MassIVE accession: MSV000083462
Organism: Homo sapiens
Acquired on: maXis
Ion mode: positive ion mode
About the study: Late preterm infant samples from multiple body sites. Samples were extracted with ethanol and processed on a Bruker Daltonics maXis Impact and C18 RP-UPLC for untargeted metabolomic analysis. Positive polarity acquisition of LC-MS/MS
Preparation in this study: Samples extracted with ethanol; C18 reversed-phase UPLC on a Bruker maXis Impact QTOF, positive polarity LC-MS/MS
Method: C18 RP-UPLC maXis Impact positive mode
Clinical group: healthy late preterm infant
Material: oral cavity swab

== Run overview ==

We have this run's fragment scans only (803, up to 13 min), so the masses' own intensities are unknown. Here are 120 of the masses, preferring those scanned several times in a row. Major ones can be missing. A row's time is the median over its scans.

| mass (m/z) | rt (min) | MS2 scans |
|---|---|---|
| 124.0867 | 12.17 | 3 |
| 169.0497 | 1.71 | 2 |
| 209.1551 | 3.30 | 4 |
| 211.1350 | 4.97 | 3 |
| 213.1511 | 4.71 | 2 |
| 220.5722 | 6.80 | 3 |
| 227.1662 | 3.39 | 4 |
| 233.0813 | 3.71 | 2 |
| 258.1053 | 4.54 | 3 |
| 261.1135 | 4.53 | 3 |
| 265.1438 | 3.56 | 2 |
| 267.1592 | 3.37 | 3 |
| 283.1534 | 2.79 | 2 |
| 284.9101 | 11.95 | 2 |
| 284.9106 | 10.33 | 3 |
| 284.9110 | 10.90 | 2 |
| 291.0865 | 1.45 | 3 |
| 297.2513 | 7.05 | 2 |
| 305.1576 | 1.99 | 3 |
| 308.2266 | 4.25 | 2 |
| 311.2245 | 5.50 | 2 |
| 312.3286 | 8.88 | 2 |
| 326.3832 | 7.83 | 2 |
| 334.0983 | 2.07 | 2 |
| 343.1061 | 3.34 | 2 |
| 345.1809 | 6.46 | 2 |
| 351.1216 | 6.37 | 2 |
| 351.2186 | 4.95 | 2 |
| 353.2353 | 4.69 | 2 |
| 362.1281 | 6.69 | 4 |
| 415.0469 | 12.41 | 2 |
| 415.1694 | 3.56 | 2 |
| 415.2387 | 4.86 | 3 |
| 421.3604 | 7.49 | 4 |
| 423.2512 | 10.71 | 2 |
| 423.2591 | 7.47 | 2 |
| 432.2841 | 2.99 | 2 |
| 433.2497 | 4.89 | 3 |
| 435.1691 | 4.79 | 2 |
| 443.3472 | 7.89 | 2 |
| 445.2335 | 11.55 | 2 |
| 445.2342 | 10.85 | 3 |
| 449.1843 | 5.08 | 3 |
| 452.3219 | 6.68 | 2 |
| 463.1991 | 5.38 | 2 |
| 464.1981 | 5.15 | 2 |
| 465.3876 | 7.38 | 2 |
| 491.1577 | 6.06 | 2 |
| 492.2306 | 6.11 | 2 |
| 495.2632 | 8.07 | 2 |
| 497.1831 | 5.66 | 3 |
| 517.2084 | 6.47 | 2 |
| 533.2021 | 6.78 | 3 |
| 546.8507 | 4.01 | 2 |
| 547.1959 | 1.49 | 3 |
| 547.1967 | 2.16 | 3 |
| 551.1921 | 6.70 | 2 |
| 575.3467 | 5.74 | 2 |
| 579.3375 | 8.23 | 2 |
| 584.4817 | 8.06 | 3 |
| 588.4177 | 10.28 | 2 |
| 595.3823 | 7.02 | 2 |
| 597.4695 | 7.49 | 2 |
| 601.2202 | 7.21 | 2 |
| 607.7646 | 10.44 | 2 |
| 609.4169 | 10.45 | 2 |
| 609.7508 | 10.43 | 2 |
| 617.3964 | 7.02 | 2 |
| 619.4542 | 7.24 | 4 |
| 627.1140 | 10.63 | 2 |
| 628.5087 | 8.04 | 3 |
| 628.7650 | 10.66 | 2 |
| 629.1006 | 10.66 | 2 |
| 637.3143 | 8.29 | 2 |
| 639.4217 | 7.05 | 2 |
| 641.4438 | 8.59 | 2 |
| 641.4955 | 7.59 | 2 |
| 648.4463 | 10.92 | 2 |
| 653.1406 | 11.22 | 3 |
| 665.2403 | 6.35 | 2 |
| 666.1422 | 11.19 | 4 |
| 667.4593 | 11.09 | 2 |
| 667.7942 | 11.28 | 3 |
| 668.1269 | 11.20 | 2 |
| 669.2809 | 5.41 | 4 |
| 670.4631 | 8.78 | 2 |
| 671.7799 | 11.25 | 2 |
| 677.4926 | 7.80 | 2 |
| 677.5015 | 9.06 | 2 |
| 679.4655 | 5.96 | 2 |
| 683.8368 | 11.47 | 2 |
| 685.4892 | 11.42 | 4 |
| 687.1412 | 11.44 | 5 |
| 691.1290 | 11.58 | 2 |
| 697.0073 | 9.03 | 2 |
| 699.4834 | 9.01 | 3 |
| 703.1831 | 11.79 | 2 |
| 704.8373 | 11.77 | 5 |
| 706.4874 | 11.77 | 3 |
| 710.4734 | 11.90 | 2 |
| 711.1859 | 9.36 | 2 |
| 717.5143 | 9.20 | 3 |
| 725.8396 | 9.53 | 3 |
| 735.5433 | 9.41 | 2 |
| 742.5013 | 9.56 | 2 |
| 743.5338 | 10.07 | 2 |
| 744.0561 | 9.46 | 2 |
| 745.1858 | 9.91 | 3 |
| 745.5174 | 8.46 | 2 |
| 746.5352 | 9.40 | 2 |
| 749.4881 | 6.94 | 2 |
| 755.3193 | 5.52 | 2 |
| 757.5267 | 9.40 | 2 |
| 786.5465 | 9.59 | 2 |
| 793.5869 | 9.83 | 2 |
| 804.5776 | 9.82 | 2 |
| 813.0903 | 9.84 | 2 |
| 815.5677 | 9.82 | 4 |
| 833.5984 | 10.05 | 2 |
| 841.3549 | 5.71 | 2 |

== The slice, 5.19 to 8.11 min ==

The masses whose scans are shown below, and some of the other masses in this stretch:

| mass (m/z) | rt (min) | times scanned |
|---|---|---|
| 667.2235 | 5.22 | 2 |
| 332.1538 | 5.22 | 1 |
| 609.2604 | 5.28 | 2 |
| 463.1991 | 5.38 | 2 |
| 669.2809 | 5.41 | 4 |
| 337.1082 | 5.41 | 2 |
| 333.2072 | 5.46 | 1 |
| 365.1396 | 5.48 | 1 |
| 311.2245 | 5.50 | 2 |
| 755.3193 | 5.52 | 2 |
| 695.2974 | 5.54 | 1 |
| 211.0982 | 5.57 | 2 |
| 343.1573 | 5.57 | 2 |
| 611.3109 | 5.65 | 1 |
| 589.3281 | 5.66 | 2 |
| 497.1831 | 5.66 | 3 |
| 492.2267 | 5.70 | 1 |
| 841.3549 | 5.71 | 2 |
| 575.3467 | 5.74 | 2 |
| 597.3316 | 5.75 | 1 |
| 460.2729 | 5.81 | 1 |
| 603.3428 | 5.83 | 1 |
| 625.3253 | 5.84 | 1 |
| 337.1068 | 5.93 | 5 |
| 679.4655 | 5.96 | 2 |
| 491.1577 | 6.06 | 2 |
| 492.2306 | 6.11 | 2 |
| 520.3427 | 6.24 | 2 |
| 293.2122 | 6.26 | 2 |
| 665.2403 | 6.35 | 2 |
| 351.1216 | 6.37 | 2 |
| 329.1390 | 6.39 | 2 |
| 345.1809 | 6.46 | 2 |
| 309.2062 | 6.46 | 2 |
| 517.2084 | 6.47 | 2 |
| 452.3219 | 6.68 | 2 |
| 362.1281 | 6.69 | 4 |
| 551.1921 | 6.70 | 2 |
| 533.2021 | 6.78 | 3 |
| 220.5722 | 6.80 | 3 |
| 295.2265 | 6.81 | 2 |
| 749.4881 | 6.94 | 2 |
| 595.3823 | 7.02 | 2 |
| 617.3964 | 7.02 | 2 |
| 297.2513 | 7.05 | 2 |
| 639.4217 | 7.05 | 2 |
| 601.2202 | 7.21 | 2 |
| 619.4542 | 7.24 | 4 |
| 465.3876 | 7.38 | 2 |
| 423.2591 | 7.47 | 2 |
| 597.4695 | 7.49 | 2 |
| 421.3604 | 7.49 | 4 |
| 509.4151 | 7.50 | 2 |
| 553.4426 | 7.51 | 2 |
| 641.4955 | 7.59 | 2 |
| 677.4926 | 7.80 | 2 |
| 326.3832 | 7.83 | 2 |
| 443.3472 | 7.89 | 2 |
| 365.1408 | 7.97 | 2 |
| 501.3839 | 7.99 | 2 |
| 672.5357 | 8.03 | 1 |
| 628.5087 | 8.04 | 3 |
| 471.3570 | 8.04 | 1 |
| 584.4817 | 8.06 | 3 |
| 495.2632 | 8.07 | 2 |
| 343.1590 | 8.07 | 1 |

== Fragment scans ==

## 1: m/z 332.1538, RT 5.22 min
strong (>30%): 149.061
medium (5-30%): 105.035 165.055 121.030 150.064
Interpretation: Likely Diethylene glycol dibenzoate, O=C(OCCOCCOC(=O)c1ccccc1)c1ccccc1 (C18H18O5, [M+NH4]+). (p = 0.77). Class: Benzene and substituted derivatives. A better scan would help confirm this.
Peak formulas, by exact mass:
m/z 105.035 C7H5O+ benzoyl
m/z 121.030 C7H5O2+ (piece *OC(=O)c1ccccc1)
m/z 149.061 C9H9O2+ (piece *CCOC(=O)c1ccccc1)
m/z 165.055 C9H9O3+ (piece *OCCOC(=O)c1ccccc1)
Structure candidates for C18H18O5 [M+NH4]+, most likely first:
Diethylene glycol dibenzoate, O=C(OCCOCCOC(=O)c1ccccc1)c1ccccc1 (0.77)
other (0.23)

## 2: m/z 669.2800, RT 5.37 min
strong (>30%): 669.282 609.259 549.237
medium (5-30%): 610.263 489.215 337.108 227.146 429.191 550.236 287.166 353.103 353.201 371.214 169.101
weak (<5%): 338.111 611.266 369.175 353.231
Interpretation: Ion formula probably C30H46NaO15+. A better scan would help confirm this. (p = 0.71).
Peak formulas, by exact mass:
m/z 227.146 C16H19O+
m/z 287.166 C18H23O3+
m/z 353.201 C19H29O6+
m/z 369.175 C15H29O10+
m/z 429.191 C22H30NaO7+
m/z 669.282 C30H46NaO15+ precursor

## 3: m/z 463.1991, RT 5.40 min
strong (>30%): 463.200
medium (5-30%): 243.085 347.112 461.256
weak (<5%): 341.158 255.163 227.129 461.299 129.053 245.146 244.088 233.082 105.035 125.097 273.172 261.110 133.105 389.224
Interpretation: Ion formula probably C22H32NaO9+. A better scan would help confirm this. (p = 0.74).
Peak formulas, by exact mass:
m/z 105.035 C7H5O+
m/z 125.097 C8H13O+
m/z 227.129 C12H19O4+
m/z 233.082 C13H13O4+
m/z 255.163 C14H23O4+
m/z 273.172 C14H25O5+ loss of C8H7NaO4
m/z 347.112 C16H20NaO7+ loss of C6H12O2
m/z 463.200 C22H32NaO9+ precursor

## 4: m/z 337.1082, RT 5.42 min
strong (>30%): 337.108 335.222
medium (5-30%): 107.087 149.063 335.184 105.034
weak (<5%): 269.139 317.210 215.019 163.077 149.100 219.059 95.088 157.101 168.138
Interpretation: Ion formula probably C18H18NaO5+. A better scan would help confirm this.

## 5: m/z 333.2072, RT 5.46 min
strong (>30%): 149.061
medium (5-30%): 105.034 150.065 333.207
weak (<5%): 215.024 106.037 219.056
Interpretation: Ion formula probably C20H29O4+. A better scan would help confirm this. (p = 0.62).
Peak formulas, by exact mass:
m/z 105.034 C7H5O+
m/z 149.061 C9H9O2+ loss of C11H20O2
m/z 333.207 C20H29O4+ precursor

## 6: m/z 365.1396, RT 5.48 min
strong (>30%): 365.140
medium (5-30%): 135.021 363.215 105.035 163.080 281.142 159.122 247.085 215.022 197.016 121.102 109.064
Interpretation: Ion formula probably C20H22NaO5+. A better scan would help confirm this.

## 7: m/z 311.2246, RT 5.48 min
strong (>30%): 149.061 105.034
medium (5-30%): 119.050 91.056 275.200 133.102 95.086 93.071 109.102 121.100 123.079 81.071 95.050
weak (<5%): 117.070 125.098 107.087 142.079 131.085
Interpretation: Ion formula probably C18H31O4+. A better scan would help confirm this. (p = 0.85).
Peak formulas, by exact mass:
m/z 81.071 C6H9+
m/z 91.056 C7H7+
m/z 93.071 C7H9+
m/z 95.050 C6H7O+
m/z 95.086 C7H11+
m/z 105.034 C7H5O+
m/z 107.087 C8H11+
m/z 109.102 C8H13+
m/z 117.070 C9H9+
m/z 119.050 C8H7O+
m/z 121.100 C9H13+ loss of C9H18O4
m/z 123.079 C8H11O+ loss of C10H20O3
m/z 125.098 C8H13O+ loss of C10H18O3
m/z 133.102 C10H13+ loss of C8H18O4
m/z 149.061 C9H9O2+
m/z 275.200 C18H27O2+ loss of 2 H2O

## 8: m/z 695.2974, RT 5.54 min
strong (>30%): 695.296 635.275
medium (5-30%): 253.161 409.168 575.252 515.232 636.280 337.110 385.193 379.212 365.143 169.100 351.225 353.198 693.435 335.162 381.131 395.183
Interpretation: Ion formula probably C32H48NaO15+. A better scan would help confirm this. (p = 0.75).
Peak formulas, by exact mass:
m/z 253.161 C18H21O+
m/z 395.183 C22H28NaO5+
m/z 695.296 C32H48NaO15+ precursor

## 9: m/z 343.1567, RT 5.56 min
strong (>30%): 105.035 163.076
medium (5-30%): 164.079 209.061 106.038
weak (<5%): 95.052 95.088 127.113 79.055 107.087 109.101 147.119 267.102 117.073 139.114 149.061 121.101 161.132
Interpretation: Tentatively Di(propylene glycol) dibenzoate, CC(COCC(C)OC(=O)c1ccccc1)OC(=O)c1ccccc1 (C20H22O5, [M+H]+). (p = 0.59). Class: Benzene and substituted derivatives.
Peak formulas, by exact mass:
m/z 105.035 C7H5O+
m/z 163.076 C10H11O2+ loss of C10H12O3
m/z 209.061 C14H9O2+ loss of C6H14O3
Structure candidates for C20H22O5 [M+H]+, most likely first:
Di(propylene glycol) dibenzoate, CC(COCC(C)OC(=O)c1ccccc1)OC(=O)c1ccccc1 (0.59)
2-(2-benzoyloxypropoxy)propyl benzoate, CC(COC(=O)c1ccccc1)OCC(C)OC(=O)c1ccccc1 (0.11)
3-(3-benzoyloxypropoxy)propyl benzoate, O=C(OCCCOCCCOC(=O)c1ccccc1)c1ccccc1 (0.10)
2-(1-benzoyloxypropan-2-yloxy)propyl benzoate, CC(COC(=O)c1ccccc1)OC(C)COC(=O)c1ccccc1 (0.09)
other (0.11)

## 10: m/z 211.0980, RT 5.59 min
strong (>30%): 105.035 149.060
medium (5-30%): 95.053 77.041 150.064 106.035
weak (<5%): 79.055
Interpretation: Tentatively 2-(2-Hydroxyethoxy)ethyl benzoate, O=C(OCCOCCO)c1ccccc1 or a related isomer (C11H14O4, [M+H]+). (p = 0.52). Class: Benzene and substituted derivatives.
Peak formulas, by exact mass:
m/z 105.035 C7H5O+ loss of C4H10O3
m/z 149.060 C9H9O2+ loss of C2H6O2
Structure candidates for C11H14O4 [M+H]+, most likely first:
2-(2-Hydroxyethoxy)ethyl benzoate, O=C(OCCOCCO)c1ccccc1 (0.41)
other (0.59)

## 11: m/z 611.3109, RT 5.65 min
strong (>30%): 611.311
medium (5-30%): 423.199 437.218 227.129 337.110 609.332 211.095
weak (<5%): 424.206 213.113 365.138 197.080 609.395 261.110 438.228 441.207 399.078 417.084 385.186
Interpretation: Ion formula probably C29H48NaO12+.
Peak formulas, by exact mass:
m/z 213.113 C11H17O4+
m/z 227.129 C12H19O4+
m/z 441.207 C20H34NaO9+ loss of C9H14O3
m/z 611.311 C29H48NaO12+ precursor

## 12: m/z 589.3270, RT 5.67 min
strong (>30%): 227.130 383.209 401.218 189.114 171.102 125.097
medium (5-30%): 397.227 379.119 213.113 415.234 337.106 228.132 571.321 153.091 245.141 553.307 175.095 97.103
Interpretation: Ion formula probably C29H49O12+.
Peak formulas, by exact mass:
m/z 125.097 C8H13O+
m/z 153.091 C9H13O2+
m/z 171.102 C9H15O3+
m/z 189.114 C9H17O4+
m/z 213.113 C11H17O4+
m/z 227.130 C12H19O4+
m/z 245.141 C12H21O5+
m/z 383.209 C20H31O7+
m/z 397.227 C21H33O7+ loss of C8H16O5
m/z 401.218 C20H33O8+ loss of C9H16O4
m/z 415.234 C21H35O8+ loss of C8H14O4
m/z 553.307 C29H45O10+ loss of 2 H2O

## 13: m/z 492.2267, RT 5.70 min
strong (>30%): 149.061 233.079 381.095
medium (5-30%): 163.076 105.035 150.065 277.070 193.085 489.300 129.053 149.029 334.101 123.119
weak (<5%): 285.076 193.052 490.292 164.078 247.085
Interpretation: C25H34NO9+; most likely C25H30O9 as [M+NH4]+. No structure assigned. (p = 0.81). Class: Benzene and substituted derivatives. This ion alone may not settle the call.
Peak formulas, by exact mass:
m/z 105.035 C7H5O+
m/z 149.061 C9H9O2+
m/z 163.076 C10H11O2+
m/z 193.085 C11H13O3+
m/z 233.079 C13H13O4+
m/z 277.070 C14H13O6+
m/z 285.076 C16H13O5+

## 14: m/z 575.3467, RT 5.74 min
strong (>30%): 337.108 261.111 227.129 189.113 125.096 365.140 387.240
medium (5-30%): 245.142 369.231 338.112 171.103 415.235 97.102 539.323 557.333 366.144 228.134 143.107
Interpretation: Ion formula probably C29H51O11+. A better scan would help confirm this. (p = 0.56).
Peak formulas, by exact mass:
m/z 97.102 C7H13+
m/z 125.096 C8H13O+
m/z 143.107 C8H15O2+
m/z 171.103 C9H15O3+
m/z 189.113 C9H17O4+
m/z 227.129 C12H19O4+
m/z 245.142 C12H21O5+
m/z 261.111 C15H17O4+
m/z 369.231 C20H33O6+
m/z 387.240 C20H35O7+ loss of C9H16O4
m/z 415.235 C21H35O8+ loss of C8H16O3
m/z 539.323 C29H47O9+ loss of 2 H2O
m/z 557.333 C29H49O10+ loss of H2O

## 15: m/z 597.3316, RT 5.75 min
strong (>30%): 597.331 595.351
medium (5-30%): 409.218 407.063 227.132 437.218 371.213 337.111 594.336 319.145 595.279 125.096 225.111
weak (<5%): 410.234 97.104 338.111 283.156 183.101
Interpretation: Ion formula probably C29H50NaO11+. A better scan would help confirm this.

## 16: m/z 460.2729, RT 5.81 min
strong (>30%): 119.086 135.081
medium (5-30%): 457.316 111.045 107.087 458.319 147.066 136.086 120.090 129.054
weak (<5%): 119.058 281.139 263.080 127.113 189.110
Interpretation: Ion formula probably C26H38NO6+. A better scan would help confirm this. (p = 0.70).
Peak formulas, by exact mass:
m/z 107.087 C8H11+
m/z 111.045 C6H7O2+
m/z 119.086 C9H11+
m/z 129.054 C6H9O3+
m/z 135.081 C9H11O+
m/z 147.066 C6H11O4+

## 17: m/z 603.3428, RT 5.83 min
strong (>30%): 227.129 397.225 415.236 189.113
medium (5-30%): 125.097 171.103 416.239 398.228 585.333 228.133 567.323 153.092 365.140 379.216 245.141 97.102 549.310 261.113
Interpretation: Ion formula probably C30H51O12+.
Peak formulas, by exact mass:
m/z 97.102 C7H13+
m/z 125.097 C8H13O+
m/z 153.092 C9H13O2+
m/z 171.103 C9H15O3+
m/z 189.113 C9H17O4+
m/z 227.129 C12H19O4+
m/z 245.141 C12H21O5+
m/z 261.113 C15H17O4+
m/z 379.216 C21H31O6+
m/z 397.225 C21H33O7+
m/z 415.236 C21H35O8+ loss of C9H16O4
m/z 549.310 C30H45O9+ loss of 3 H2O
m/z 567.323 C30H47O10+ loss of 2 H2O
m/z 585.333 C30H49O11+ loss of H2O

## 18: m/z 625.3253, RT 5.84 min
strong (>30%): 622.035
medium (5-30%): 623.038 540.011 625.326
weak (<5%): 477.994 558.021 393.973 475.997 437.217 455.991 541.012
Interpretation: Ion formula probably C30H50NaO12+. A better scan would help confirm this. Much of the strong signal is not assigned to this ion.

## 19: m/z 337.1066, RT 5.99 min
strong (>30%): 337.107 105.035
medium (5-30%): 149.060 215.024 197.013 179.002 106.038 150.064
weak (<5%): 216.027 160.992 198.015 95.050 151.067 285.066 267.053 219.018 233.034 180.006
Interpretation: Likely Diethylene glycol dibenzoate, O=C(OCCOCCOC(=O)c1ccccc1)c1ccccc1 (C18H18O5, [M+Na]+).

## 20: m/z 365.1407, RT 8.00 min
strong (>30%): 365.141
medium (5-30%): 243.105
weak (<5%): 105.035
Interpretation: C20H22NaO5+; most likely C20H22O5 as [M+Na]+. No structure assigned. (p = 0.80). Class: Benzene and substituted derivatives. A better scan would help confirm this.
Peak formulas, by exact mass:
m/z 105.035 C7H5O+
m/z 243.105 C15H15O3+ loss of C5H7NaO2
m/z 365.141 C20H22NaO5+ precursor
Structure candidates for C20H22O5 [M+Na]+, most likely first:
Di(propylene glycol) dibenzoate, CC(COCC(C)OC(=O)c1ccccc1)OC(=O)c1ccccc1 (0.16)
2-(2-benzoyloxypropoxy)propyl benzoate, CC(COC(=O)c1ccccc1)OCC(C)OC(=O)c1ccccc1 (0.13)
1-(1-benzoyloxypropoxy)propyl benzoate, CCC(OC(=O)c1ccccc1)OC(CC)OC(=O)c1ccccc1 (0.05)
other (0.66)

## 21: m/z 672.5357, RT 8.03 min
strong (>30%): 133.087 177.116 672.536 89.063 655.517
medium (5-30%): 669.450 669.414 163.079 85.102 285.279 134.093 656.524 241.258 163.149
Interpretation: Ion formula probably C38H74NO8+. A better scan would help confirm this. (p = 0.71).
Peak formulas, by exact mass:
m/z 85.102 C6H13+
m/z 163.149 C12H19+
m/z 285.279 C18H37O2+
m/z 655.517 C38H71O8+ loss of NH3
m/z 672.536 C38H74NO8+ precursor

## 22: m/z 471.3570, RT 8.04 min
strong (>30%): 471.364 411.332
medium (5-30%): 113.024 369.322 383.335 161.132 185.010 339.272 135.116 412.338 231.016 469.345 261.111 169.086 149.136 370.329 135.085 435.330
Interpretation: Ion formula probably C29H47N2O3+. A better scan would help confirm this.

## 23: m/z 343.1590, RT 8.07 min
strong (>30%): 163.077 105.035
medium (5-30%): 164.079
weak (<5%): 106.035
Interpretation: Tentatively Di(propylene glycol) dibenzoate, CC(COCC(C)OC(=O)c1ccccc1)OC(=O)c1ccccc1 (C20H22O5, [M+H]+). (p = 0.61). Class: Benzene and substituted derivatives.
Peak formulas, by exact mass:
m/z 105.035 C7H5O+
m/z 163.077 C10H11O2+ loss of C10H12O3
Structure candidates for C20H22O5 [M+H]+, most likely first:
Di(propylene glycol) dibenzoate, CC(COCC(C)OC(=O)c1ccccc1)OC(=O)c1ccccc1 (0.61)
2-(2-benzoyloxypropoxy)propyl benzoate, CC(COC(=O)c1ccccc1)OCC(C)OC(=O)c1ccccc1 (0.11)
3-(3-benzoyloxypropoxy)propyl benzoate, O=C(OCCCOCCCOC(=O)c1ccccc1)c1ccccc1 (0.10)
2-(1-benzoyloxypropan-2-yloxy)propyl benzoate, CC(COC(=O)c1ccccc1)OC(C)COC(=O)c1ccccc1 (0.09)
other (0.09)

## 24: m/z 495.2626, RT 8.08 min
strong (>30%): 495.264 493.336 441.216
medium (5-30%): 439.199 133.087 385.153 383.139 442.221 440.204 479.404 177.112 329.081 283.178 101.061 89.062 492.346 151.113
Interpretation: Ion formula probably C30H40O4P+. A better scan would help confirm this.

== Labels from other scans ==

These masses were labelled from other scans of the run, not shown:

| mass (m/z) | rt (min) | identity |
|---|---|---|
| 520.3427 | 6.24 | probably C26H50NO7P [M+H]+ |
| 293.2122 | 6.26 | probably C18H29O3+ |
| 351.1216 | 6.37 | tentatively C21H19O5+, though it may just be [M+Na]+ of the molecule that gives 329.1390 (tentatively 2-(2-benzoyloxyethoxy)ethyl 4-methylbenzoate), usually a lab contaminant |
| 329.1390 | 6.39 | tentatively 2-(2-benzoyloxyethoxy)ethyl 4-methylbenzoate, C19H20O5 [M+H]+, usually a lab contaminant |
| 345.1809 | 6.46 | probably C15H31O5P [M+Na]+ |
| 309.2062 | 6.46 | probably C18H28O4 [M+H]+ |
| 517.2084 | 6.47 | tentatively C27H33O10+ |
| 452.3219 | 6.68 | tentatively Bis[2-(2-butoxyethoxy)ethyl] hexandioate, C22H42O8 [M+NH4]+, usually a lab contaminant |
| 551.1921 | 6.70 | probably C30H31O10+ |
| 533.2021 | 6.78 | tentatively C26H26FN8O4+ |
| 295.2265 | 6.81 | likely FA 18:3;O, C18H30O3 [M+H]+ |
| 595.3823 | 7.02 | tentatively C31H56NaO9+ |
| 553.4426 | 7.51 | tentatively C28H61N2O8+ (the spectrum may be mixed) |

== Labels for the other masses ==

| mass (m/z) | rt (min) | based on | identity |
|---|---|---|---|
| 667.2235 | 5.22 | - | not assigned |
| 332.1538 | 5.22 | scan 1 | likely Diethylene glycol dibenzoate, C18H18O5 [M+NH4]+, usually a lab contaminant |
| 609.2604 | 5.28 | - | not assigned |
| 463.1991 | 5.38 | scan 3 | tentatively C22H32NaO9+ |
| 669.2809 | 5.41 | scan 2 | tentatively C30H46NaO15+ |
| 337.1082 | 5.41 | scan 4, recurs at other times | tentatively C18H18NaO5+ (perhaps background, or a peak's tail) |
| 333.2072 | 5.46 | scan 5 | tentatively C20H29O4+ |
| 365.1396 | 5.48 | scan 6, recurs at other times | tentatively C20H22NaO5+ (perhaps background, or a peak's tail) |
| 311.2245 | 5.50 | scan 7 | tentatively C18H31O4+ |
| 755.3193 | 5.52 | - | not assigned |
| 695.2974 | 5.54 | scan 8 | tentatively C32H48NaO15+ |
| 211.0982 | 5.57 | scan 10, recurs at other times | tentatively 2-(2-Hydroxyethoxy)ethyl benzoate or an isomer, C11H14O4 [M+H]+, usually a lab contaminant (perhaps background, or a peak's tail) |
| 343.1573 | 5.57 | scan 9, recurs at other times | tentatively Di(propylene glycol) dibenzoate, C20H22O5 [M+H]+, usually a lab contaminant (perhaps background, or a peak's tail) |
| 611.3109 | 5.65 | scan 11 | tentatively C29H48NaO12+ |
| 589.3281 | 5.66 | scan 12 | tentatively C29H49O12+ |
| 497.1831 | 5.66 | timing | probably [M+Na]+ of the molecule that gives 492.2267 (C25H30O9) |
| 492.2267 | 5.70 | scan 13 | probably C25H30O9 [M+NH4]+ |
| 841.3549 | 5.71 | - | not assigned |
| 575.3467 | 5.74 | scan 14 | tentatively C29H51O11+ |
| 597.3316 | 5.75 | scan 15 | tentatively C29H50NaO11+ |
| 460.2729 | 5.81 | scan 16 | tentatively C26H38NO6+ |
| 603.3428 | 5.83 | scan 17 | tentatively C30H51O12+ |
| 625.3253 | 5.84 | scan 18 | tentatively C30H50NaO12+ (the spectrum may be mixed) |
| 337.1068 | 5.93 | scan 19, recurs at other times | likely Diethylene glycol dibenzoate, C18H18O5 [M+Na]+, usually a lab contaminant (perhaps background, or a peak's tail) |
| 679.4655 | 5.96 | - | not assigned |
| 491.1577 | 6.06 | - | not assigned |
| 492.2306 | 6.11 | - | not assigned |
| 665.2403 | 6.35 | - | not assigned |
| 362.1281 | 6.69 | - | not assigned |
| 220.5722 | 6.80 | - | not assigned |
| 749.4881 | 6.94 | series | probably an ethoxylated polymer, one of a series 44.026 Da apart in neutral mass |
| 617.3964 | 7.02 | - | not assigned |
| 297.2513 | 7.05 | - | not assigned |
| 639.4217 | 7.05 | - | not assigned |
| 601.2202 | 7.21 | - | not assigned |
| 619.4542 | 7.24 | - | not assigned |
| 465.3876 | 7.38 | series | probably an ethoxylated polymer, one of a series 44.026 Da apart in neutral mass |
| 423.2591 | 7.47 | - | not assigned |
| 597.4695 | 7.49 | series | probably an ethoxylated polymer, one of a series 44.026 Da apart in neutral mass |
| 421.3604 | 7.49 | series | probably an ethoxylated polymer, one of a series 44.026 Da apart in neutral mass |
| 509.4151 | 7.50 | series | probably an ethoxylated polymer, one of a series 44.026 Da apart in neutral mass |
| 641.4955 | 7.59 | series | probably an ethoxylated polymer, one of a series 44.026 Da apart in neutral mass |
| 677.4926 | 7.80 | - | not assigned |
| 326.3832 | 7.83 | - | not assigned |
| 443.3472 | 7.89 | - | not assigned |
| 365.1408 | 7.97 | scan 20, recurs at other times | probably C20H22O5 [M+Na]+ (perhaps background, or a peak's tail) |
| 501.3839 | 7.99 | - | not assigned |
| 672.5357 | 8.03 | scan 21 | tentatively C38H74NO8+, in a PEG-type series, so probably a contaminant |
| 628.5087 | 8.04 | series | probably an ethoxylated polymer, one of a series 44.026 Da apart in neutral mass |
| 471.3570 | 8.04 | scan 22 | tentatively C29H47N2O3+ |
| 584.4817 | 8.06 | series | probably an ethoxylated polymer, one of a series 44.026 Da apart in neutral mass |
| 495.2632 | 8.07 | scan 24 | tentatively C30H40O4P+ |
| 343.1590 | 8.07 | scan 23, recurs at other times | tentatively Di(propylene glycol) dibenzoate, C20H22O5 [M+H]+, usually a lab contaminant (perhaps background, or a peak's tail) |

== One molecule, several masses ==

- At 5.70 min, 2 masses probably come from one molecule, C25H30O9: 492.2267 [M+NH4]+ and 497.1831 [M+Na]+.